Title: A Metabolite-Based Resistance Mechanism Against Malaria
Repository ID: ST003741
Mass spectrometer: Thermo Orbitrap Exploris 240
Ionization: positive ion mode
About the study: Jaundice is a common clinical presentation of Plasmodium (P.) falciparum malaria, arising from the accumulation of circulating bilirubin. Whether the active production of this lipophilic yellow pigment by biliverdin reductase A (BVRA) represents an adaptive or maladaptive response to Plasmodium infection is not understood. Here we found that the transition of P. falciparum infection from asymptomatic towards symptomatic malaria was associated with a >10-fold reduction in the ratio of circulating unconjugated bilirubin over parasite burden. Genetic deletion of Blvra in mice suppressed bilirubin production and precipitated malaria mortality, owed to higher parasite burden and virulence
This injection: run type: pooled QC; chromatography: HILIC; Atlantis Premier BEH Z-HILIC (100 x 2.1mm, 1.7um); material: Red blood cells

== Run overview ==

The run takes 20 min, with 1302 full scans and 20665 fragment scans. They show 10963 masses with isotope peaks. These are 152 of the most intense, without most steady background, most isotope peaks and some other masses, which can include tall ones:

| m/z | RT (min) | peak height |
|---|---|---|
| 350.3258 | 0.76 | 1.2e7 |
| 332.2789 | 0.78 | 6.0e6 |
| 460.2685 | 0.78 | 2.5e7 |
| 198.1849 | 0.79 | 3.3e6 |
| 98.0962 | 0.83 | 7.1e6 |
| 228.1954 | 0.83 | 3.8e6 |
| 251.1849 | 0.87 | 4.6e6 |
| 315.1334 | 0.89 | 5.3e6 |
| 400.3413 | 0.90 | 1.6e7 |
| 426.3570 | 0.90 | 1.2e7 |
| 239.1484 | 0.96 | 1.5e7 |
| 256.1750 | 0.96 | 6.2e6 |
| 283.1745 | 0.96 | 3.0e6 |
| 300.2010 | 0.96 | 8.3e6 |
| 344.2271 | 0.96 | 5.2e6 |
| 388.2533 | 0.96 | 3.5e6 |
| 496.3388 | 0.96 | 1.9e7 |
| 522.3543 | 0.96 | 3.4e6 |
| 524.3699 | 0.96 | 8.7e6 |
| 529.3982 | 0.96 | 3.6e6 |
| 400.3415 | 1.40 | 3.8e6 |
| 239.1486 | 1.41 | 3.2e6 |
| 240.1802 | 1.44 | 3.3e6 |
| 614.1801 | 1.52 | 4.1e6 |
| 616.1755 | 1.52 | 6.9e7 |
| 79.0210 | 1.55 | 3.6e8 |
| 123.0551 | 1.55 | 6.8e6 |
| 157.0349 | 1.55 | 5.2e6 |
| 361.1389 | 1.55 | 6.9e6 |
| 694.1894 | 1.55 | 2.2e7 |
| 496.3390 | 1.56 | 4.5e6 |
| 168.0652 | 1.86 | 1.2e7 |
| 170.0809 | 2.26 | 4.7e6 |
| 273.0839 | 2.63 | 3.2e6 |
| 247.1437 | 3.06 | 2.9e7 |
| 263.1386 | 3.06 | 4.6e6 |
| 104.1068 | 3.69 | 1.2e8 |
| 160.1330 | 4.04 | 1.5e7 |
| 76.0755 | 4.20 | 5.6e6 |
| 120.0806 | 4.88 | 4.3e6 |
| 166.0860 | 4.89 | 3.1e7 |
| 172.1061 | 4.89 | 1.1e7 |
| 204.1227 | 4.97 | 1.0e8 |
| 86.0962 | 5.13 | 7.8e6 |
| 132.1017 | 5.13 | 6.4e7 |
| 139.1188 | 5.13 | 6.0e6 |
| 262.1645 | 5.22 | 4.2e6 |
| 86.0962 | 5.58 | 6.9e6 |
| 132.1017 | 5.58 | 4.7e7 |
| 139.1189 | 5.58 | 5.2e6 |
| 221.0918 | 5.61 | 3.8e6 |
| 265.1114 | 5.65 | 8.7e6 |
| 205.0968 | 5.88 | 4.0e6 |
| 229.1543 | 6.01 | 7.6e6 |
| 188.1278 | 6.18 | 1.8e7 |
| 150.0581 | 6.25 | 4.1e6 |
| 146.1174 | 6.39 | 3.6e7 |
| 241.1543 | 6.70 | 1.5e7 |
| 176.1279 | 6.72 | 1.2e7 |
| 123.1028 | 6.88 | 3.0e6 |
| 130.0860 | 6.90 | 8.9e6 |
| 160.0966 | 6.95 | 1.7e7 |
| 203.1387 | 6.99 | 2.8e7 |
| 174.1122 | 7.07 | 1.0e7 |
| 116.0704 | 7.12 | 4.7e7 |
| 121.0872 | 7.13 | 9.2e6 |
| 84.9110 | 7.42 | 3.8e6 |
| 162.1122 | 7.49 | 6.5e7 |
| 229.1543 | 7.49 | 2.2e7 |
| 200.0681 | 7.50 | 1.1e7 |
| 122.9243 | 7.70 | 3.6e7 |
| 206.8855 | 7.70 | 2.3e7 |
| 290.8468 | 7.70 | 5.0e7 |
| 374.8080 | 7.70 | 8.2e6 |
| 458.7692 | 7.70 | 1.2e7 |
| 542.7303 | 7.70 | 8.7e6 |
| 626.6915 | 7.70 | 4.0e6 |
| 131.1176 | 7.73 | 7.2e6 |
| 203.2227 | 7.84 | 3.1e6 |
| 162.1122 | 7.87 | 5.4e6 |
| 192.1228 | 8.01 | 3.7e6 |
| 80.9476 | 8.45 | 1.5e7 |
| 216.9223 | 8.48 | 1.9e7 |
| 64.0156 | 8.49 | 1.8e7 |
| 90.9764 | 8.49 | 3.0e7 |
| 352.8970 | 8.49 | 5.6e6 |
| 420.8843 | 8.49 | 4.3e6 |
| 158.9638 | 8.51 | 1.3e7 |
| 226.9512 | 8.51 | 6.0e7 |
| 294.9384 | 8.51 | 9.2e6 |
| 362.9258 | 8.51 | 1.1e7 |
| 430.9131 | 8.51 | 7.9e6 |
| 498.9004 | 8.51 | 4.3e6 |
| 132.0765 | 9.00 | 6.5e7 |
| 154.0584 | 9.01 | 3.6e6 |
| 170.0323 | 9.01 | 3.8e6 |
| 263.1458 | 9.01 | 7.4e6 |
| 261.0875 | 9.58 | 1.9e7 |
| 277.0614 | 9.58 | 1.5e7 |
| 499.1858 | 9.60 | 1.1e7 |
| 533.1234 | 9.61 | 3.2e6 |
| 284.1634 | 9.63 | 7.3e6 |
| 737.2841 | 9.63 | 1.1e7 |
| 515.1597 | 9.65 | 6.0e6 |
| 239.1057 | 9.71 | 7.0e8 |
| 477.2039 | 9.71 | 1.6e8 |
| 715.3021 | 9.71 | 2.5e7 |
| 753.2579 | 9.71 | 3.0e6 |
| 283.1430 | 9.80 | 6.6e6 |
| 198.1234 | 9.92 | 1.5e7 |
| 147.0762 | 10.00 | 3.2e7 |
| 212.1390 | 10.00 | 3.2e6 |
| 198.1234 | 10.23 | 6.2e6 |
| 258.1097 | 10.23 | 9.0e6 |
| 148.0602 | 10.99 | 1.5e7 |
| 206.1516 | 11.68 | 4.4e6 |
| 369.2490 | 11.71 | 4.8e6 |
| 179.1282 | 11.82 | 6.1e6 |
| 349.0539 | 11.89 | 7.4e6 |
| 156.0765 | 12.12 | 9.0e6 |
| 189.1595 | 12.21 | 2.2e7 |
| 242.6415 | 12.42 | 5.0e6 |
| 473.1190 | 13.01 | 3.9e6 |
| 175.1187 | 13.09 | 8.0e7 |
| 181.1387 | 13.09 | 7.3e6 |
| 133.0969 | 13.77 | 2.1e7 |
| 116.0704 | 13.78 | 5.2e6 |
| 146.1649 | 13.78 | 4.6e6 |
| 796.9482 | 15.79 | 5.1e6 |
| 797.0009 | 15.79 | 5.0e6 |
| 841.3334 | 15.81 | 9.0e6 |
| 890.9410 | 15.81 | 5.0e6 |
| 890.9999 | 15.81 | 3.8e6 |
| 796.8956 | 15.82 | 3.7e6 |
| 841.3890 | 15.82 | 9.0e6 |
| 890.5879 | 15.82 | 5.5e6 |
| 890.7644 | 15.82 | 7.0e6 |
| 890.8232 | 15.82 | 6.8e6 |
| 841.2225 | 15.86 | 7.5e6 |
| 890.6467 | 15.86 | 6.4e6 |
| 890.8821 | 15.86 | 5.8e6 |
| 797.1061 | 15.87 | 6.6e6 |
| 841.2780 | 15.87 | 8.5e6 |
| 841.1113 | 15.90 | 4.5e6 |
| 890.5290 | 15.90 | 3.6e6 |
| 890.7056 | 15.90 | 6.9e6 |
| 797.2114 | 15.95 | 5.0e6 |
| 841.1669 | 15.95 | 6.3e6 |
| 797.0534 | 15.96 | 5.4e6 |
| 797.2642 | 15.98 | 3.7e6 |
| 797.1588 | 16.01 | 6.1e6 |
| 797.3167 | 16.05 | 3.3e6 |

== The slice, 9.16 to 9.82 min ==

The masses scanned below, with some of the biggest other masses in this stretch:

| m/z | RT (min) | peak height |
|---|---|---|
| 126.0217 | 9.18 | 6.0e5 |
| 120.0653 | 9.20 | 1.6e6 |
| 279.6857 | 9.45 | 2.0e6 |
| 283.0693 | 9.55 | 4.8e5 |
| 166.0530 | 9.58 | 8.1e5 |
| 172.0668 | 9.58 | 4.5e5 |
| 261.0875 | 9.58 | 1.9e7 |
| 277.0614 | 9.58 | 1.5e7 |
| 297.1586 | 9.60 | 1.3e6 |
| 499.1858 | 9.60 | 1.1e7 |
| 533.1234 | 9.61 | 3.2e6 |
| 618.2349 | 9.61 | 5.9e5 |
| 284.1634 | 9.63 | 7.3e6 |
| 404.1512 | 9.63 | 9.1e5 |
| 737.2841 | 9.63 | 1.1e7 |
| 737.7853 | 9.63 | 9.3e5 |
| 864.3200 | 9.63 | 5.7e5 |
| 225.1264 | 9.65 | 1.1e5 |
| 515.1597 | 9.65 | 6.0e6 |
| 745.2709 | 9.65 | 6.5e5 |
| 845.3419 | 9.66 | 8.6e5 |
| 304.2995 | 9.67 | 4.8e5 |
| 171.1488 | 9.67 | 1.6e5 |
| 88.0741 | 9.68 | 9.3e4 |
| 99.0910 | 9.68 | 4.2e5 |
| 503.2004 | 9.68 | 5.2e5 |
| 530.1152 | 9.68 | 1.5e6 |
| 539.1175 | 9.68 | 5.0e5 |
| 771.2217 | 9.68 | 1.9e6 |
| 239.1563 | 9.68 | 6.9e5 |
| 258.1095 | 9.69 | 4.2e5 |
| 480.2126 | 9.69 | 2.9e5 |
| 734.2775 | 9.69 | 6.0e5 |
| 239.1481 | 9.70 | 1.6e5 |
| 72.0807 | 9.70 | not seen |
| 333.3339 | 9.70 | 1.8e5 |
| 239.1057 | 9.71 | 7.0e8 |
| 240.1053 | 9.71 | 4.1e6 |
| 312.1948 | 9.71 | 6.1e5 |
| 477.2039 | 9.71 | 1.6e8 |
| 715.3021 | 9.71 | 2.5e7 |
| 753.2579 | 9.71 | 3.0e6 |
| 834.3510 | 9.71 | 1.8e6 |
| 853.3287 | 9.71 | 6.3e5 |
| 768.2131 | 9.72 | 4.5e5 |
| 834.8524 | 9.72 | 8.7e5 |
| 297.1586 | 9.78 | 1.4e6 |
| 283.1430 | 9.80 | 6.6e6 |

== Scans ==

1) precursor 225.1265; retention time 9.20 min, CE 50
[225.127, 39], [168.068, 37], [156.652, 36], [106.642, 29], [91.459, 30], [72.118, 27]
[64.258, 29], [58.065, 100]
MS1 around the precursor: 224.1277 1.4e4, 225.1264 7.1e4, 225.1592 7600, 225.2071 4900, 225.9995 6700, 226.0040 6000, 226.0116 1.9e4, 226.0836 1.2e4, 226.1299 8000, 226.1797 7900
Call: Composition C8H21N2O3S+; not identified further.

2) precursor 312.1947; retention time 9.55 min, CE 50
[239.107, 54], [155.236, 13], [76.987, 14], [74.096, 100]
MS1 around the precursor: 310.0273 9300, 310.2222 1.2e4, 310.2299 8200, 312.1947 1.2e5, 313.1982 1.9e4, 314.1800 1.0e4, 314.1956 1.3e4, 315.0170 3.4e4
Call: Ion formula probably C20H26NO2+. A better scan would help confirm this.
Chance of each structure for C20H25NO2 [M+H]+:
0.12 4-(diethylamino)-2,2-diphenylbutanoic acid, CCN(CC)CCC(C(=O)O)(c1ccccc1)c1ccccc1
0.88 something else
Fragment ions:
m/z 74.096 C4H12N+
m/z 239.107 C16H15O2+ (C4H11N lost)

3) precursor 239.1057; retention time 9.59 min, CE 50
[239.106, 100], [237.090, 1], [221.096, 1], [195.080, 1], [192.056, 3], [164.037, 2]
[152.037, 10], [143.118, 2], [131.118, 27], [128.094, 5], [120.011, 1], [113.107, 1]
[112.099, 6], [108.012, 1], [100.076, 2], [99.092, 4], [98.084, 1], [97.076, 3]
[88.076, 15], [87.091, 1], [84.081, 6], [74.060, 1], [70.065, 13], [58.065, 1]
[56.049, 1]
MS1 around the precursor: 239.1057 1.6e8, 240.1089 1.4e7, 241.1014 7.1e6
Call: [M+H]+ of 4-(2-Hydroxyethyl)-1-piperazineethanesulfonic acid (C8H18N2O4S); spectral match. O=S(=O)([O-])CCN1CC[NH+](CCO)CC1. Belongs to Diazinanes.
Fragment ions:
m/z 58.065 C3H8N+ (C5H11NO4S lost)
m/z 70.065 C4H8N+ (C4H11NO4S lost)
m/z 84.081 C5H10N+ (C3H9NO4S lost)
m/z 88.076 C4H10NO+ (C4H9NO3S lost)
m/z 97.076 C5H9N2+
m/z 99.092 C5H11N2+ (C3H8O4S lost)
m/z 100.076 C5H10NO+ (C3H9NO3S lost)
m/z 131.118 C6H15N2O+ (C2H4O3S lost)
m/z 143.118 C7H15N2O+ (CH4O3S lost)
m/z 152.037 C4H10NO3S+ (C4H9NO lost)
m/z 164.037 C5H10NO3S+ (C3H9NO lost)
m/z 195.080 C6H15N2O3S+ (C2H4O lost)
m/z 221.096 C8H17N2O3S+ (H2O lost)
m/z 239.106 precursor

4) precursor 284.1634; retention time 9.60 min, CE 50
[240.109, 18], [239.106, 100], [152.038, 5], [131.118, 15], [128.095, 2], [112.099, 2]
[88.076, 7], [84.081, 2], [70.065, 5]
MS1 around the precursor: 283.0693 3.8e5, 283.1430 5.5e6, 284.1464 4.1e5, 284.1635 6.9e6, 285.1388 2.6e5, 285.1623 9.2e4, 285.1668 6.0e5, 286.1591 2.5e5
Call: Mass differences fit C2H7N to 239.106. Formula candidates: C10H26N3O4S+, score 0.63; C18H22NO2+, score 0.37. If right, neutral C10H25N3O4S, [M+H]+. Assuming C10H26N3O4S+: fragments: 239.106 C8H19N2O4S+, 152.038 C4H10NO3S+, 131.118 C6H15N2O+, 88.076 C4H10NO+, 70.065 C4H8N+.

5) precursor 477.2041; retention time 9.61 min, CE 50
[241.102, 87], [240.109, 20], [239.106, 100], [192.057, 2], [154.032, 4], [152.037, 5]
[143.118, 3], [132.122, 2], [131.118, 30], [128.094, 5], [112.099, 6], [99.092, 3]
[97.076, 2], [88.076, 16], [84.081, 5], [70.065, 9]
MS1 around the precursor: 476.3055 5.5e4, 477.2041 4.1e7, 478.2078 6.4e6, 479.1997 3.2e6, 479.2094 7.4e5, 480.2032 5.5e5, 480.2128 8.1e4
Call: Comes out with scan 3, and together they fit one molecule, C8H18N2O4S, as [M+H]+ there and [2M+H]+ here. The ion is then C16H37N4O8S2+.
Fragment ions:
m/z 70.065 C4H8N+
m/z 84.081 C5H10N+
m/z 88.076 C4H10NO+
m/z 131.118 C6H15N2O+
m/z 152.037 C4H10NO3S+
m/z 241.102 C7H17N2O7+

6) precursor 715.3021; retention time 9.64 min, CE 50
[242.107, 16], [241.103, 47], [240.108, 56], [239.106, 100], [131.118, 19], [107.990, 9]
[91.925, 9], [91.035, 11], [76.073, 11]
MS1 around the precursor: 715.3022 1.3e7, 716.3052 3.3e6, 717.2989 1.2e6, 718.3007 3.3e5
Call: Best formula C39H41F3N6O2S as [M+H]+; not identified further.
Fragment ions:
m/z 91.035 C4H5F2+
m/z 131.118 C6H15N2O+
m/z 240.108 C7H16F2N5S+

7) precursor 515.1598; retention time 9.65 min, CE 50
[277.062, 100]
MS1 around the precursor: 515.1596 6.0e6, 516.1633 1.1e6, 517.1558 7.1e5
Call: Composition C16H36KN4O8S2+; not identified further. This ion alone may not settle the call.

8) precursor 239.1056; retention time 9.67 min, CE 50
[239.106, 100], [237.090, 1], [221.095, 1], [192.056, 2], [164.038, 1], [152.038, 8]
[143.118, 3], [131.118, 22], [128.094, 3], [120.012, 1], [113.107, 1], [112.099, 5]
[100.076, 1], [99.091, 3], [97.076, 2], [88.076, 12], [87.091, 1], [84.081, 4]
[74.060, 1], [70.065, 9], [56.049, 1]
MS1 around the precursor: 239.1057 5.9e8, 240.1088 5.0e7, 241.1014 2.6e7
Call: Putatively 4-(2-Hydroxyethyl)-1-piperazineethanesulfonic acid (C8H18N2O4S, [M+H]+): O=S(=O)([O-])CCN1CC[NH+](CCO)CC1 A positional isomer or stereoisomer could give the same spectrum. (Diazinanes).
Fragment ions:
m/z 70.065 C4H8N+ (C4H11NO4S lost)
m/z 84.081 C5H10N+ (C3H9NO4S lost)
m/z 88.076 C4H10NO+ (C4H9NO3S lost)
m/z 97.076 C5H9N2+
m/z 99.091 C5H11N2+ (C3H8O4S lost)
m/z 100.076 C5H10NO+ (C3H9NO3S lost)
m/z 131.118 C6H15N2O+ (C2H4O3S lost)
m/z 143.118 C7H15N2O+ (CH4O3S lost)
m/z 152.038 C4H10NO3S+ (C4H9NO lost)
m/z 164.038 C5H10NO3S+ (C3H9NO lost)
m/z 221.095 C8H17N2O3S+ (H2O lost)
m/z 239.106 precursor

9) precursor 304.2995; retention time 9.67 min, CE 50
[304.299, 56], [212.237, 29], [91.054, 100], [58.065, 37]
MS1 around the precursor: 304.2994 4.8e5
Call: [M]+ of C21H38N: Benzododecinium, CCCCCCCCCCCC[N+](C)(C)Cc1ccccc1, or an isomer much like it. Class: Benzene and substituted derivatives.
Fragment ions:
m/z 58.065 C3H8N+
m/z 91.054 C7H7+
m/z 212.237 C14H30N+ (C7H8 lost)
m/z 304.299 precursor

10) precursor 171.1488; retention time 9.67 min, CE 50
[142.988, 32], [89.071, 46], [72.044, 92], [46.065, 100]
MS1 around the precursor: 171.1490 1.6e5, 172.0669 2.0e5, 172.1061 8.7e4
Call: Likely formula C9H18N2O ([M+H]+, ion C9H19N2O+). Class: Organic carbonic acids and derivatives.
Chance of each structure for C9H18N2O [M+H]+:
0.10 3-Cyclohexyl-1,1-dimethylurea, CN(C)C(=O)NC1CCCCC1
0.03 1-Cyclohexyl-3-ethylurea, CCNC(=O)NC1CCCCC1
0.87 something else
Fragment ions:
m/z 46.065 C2H8N+ (C7H11NO lost)
m/z 72.044 C3H6NO+ (C6H13N lost)
m/z 89.071 C3H9N2O+ (C6H10 lost)

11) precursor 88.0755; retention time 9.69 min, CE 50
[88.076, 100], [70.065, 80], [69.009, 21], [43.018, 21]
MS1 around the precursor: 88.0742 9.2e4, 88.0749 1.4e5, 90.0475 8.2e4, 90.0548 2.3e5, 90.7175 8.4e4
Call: Composition C4H10NO+; not identified further. Possibly formed in the source.
Fragment ions:
m/z 43.018 C2H3O+ (C2H7N lost)
m/z 70.065 C4H8N+ (H2O lost)
m/z 88.076 precursor

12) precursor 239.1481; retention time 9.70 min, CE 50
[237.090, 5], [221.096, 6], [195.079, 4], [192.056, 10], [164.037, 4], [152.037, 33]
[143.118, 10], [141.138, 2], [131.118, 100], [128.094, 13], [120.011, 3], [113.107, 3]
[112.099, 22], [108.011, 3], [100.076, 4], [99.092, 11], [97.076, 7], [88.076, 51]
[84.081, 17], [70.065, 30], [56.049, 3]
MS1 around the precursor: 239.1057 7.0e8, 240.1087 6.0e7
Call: Low-mass fragments fit 143.118 C7H15N2O+, 131.118 C6H15N2O+, 99.092 C5H11N2+, 97.076 C5H9N2+, 88.076 C4H10NO+, 84.081 C5H10N+, 70.065 C4H8N+. Commonly read as 84.081 (lysine or pipecolate immonium), 70.065 (proline immonium), though other structures fit. The spectrum may be mixed.

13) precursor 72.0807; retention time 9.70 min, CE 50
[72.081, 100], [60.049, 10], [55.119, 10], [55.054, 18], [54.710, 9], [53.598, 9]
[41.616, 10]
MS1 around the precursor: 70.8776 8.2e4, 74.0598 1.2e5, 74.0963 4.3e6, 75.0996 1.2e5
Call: Composition C4H10N+; not identified further. A better scan would help confirm this.

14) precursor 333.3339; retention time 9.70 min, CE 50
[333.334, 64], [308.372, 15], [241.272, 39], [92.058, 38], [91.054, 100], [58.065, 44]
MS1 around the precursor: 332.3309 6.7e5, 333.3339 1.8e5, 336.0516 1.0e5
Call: Likely Benzyl-dimethyl-tetradecylammonium, CCCCCCCCCCCCCC[N+](C)(C)Cc1ccccc1 or a close isomer (C23H42N, [M]+). Class: Benzene and substituted derivatives. What was isolated is the M+1 isotope of that ion.

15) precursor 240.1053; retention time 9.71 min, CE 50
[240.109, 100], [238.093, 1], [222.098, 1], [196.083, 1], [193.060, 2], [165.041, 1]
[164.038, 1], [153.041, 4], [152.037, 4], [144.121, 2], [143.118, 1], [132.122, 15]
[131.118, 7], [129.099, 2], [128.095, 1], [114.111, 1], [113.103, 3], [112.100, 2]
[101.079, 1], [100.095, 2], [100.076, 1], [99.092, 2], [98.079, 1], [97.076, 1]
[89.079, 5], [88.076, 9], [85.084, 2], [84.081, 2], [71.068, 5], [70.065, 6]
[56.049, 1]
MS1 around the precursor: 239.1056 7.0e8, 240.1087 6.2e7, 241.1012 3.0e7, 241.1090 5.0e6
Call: Low-mass fragments fit 100.076 C5H10NO+, 88.076 C4H10NO+, 84.081 C5H10N+, 70.065 C4H8N+, 56.049 C3H6N+. Commonly read as 70.065 (proline immonium), though other structures fit. The spectrum may be mixed.

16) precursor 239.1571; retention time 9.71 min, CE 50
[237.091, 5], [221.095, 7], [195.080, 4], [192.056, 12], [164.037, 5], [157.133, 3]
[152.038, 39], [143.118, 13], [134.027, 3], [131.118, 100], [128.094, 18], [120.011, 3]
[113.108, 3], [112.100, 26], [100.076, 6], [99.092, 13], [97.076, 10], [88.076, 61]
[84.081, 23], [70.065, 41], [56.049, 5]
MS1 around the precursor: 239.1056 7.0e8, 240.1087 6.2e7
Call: Low-mass fragments fit 99.092 C5H11N2+, 97.076 C5H9N2+, 84.081 C5H10N+, 70.065 C4H8N+, 56.049 C3H6N+. Commonly read as 84.081 (lysine or pipecolate immonium), 70.065 (proline immonium), though other structures fit. The spectrum may be mixed.

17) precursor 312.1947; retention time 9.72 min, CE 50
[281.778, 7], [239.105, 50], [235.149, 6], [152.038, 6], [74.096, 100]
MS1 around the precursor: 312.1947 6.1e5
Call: Ion formula probably C20H26NO2+. A better scan would help confirm this.
Chance of each structure for C20H25NO2 [M+H]+:
0.12 4-(diethylamino)-2,2-diphenylbutanoic acid, CCN(CC)CCC(C(=O)O)(c1ccccc1)c1ccccc1
0.88 something else
Fragment ions:
m/z 74.096 C4H12N+

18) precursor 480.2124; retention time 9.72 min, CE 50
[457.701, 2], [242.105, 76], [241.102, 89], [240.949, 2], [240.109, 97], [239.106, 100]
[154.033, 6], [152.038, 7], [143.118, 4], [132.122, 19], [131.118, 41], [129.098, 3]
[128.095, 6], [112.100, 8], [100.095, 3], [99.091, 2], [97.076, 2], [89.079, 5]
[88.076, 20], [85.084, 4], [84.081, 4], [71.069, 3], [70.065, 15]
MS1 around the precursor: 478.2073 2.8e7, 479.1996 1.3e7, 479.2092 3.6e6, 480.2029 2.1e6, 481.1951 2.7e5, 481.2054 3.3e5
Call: Low-mass fragments fit 131.118 C6H15N2O+, 88.076 C4H10NO+, 70.065 C4H8N+. The spectrum may be mixed.

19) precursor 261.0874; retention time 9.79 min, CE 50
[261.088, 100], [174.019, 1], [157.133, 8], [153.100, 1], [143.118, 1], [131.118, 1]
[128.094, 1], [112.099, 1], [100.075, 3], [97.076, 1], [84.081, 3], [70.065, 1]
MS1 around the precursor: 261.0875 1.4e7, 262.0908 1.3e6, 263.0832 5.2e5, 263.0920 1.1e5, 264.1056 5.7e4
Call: [M+Na]+ of C8H18N2O4S: 4-(2-Hydroxyethyl)-1-piperazineethanesulfonic acid, O=S(=O)(O)CCN1CCN(CCO)CC1. Class: Diazinanes.
Chance of each structure for C8H18N2O4S [M+Na]+:
0.98 4-(2-Hydroxyethyl)-1-piperazineethanesulfonic acid, O=S(=O)(O)CCN1CCN(CCO)CC1
0.02 something else
Fragment ions:
m/z 70.065 C4H8N+ (C4H10NNaO4S lost)
m/z 84.081 C5H10N+ (C3H8NNaO4S lost)
m/z 97.076 C5H9N2+
m/z 100.075 C5H10NO+ (C3H8NNaO3S lost)
m/z 131.118 C6H15N2O+ from *N1CCN(CCO)CC1
m/z 143.118 C7H15N2O+ from *CN1CCN(CCO)CC1
m/z 153.100 C6H14N2NaO+ (C2H4O3S lost)
m/z 157.133 C8H17N2O+ from *CCN1CCN(CCO)CC1
m/z 174.019 C4H9NNaO3S+ (C4H9NO lost)
m/z 261.088 precursor

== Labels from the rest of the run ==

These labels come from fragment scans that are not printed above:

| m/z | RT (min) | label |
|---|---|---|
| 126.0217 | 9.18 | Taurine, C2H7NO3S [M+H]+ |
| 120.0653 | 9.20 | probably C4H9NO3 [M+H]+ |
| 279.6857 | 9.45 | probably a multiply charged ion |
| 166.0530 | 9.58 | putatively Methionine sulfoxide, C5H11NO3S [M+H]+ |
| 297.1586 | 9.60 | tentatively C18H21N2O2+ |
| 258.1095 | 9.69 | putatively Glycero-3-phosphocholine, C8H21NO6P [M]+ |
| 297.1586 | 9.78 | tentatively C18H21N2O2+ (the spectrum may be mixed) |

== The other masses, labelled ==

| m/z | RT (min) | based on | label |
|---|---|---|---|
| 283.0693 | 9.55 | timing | probably [M+2Na-H]+ of the molecule that gives 261.0875 (C8H18N2O4S), usually a lab contaminant |
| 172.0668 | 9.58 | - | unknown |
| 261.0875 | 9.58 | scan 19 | 4-(2-Hydroxyethyl)-1-piperazineethanesulfonic acid, C8H18N2O4S [M+Na]+, usually a lab contaminant |
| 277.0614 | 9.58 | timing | probably [M+K]+ of the molecule that gives 261.0875 (C8H18N2O4S), usually a lab contaminant |
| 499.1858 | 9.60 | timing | probably [2M+Na]+ of the molecule that gives 261.0875 (C8H18N2O4S), usually a lab contaminant |
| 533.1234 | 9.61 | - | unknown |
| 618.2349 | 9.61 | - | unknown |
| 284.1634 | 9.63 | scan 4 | unknown |
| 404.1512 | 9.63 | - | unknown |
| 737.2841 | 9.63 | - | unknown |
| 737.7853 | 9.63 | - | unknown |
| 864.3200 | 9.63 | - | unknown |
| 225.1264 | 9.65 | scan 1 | probably C8H21N2O3S+ |
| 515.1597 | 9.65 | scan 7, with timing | probably [2M+K]+ of the molecule that gives 261.0875 (C8H18N2O4S), usually a lab contaminant |
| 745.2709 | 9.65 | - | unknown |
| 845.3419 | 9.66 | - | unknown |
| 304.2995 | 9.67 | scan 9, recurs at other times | Benzododecinium or an isomer, C21H38N [M]+, usually a lab contaminant (perhaps background, or a peak's tail) |
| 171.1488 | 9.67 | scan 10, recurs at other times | probably C9H18N2O [M+H]+ (perhaps background, or a peak's tail) |
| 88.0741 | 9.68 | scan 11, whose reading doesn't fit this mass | unknown |
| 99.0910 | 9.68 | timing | probably an in-source fragment of the molecule that gives 239.1057 (C8H18N2O4S), usually a lab contaminant |
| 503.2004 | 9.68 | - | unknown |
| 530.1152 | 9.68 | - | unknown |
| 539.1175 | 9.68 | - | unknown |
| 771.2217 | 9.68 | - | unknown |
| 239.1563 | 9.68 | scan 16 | unknown |
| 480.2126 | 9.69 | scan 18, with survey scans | probably an isotope peak of 477.2039 |
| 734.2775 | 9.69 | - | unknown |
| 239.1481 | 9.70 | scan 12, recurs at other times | unknown (perhaps background, or a peak's tail) |
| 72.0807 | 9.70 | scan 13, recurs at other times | probably C4H10N+ (not in the survey scan, so doubtful) (perhaps background, or a peak's tail) |
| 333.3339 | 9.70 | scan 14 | perhaps an isotope peak of C23H42N+ |
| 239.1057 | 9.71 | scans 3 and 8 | putatively 4-(2-Hydroxyethyl)-1-piperazineethanesulfonic acid, C8H18N2O4S [M+H]+, usually a lab contaminant |
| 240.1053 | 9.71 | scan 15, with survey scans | probably an isotope peak of 239.1057 |
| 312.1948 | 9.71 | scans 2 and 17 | tentatively C20H26NO2+ |
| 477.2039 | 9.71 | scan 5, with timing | probably [2M+H]+ of the molecule that gives 239.1057 (C8H18N2O4S), usually a lab contaminant |
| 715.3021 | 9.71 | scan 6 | probably C39H41F3N6O2S [M+H]+ |
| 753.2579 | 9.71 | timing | probably [M+K]+ of the molecule that gives 715.3021 (C39H41F3N6O2S) |
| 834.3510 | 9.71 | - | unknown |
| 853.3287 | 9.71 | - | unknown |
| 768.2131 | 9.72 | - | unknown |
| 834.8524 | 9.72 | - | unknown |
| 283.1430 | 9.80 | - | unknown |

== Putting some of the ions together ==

- At 9.58 min, 5 masses probably come from one molecule, 4-(2-Hydroxyethyl)-1-piperazineethanesulfonic acid (C8H18N2O4S), usually a lab contaminant: 261.0875 [M+Na]+, 277.0614 [M+K]+, 283.0693 [M+2Na-H]+, 499.1858 [2M+Na]+ and 515.1597 [2M+K]+.
- At 9.71 min, 3 masses probably come from one molecule, putatively 4-(2-Hydroxyethyl)-1-piperazineethanesulfonic acid (C8H18N2O4S), usually a lab contaminant: 239.1057 [M+H]+, 477.2039 [2M+H]+ and 99.0910 fragment.
- At 9.71 min, 2 masses probably come from one molecule, C39H41F3N6O2S: 715.3021 [M+H]+ and 753.2579 [M+K]+.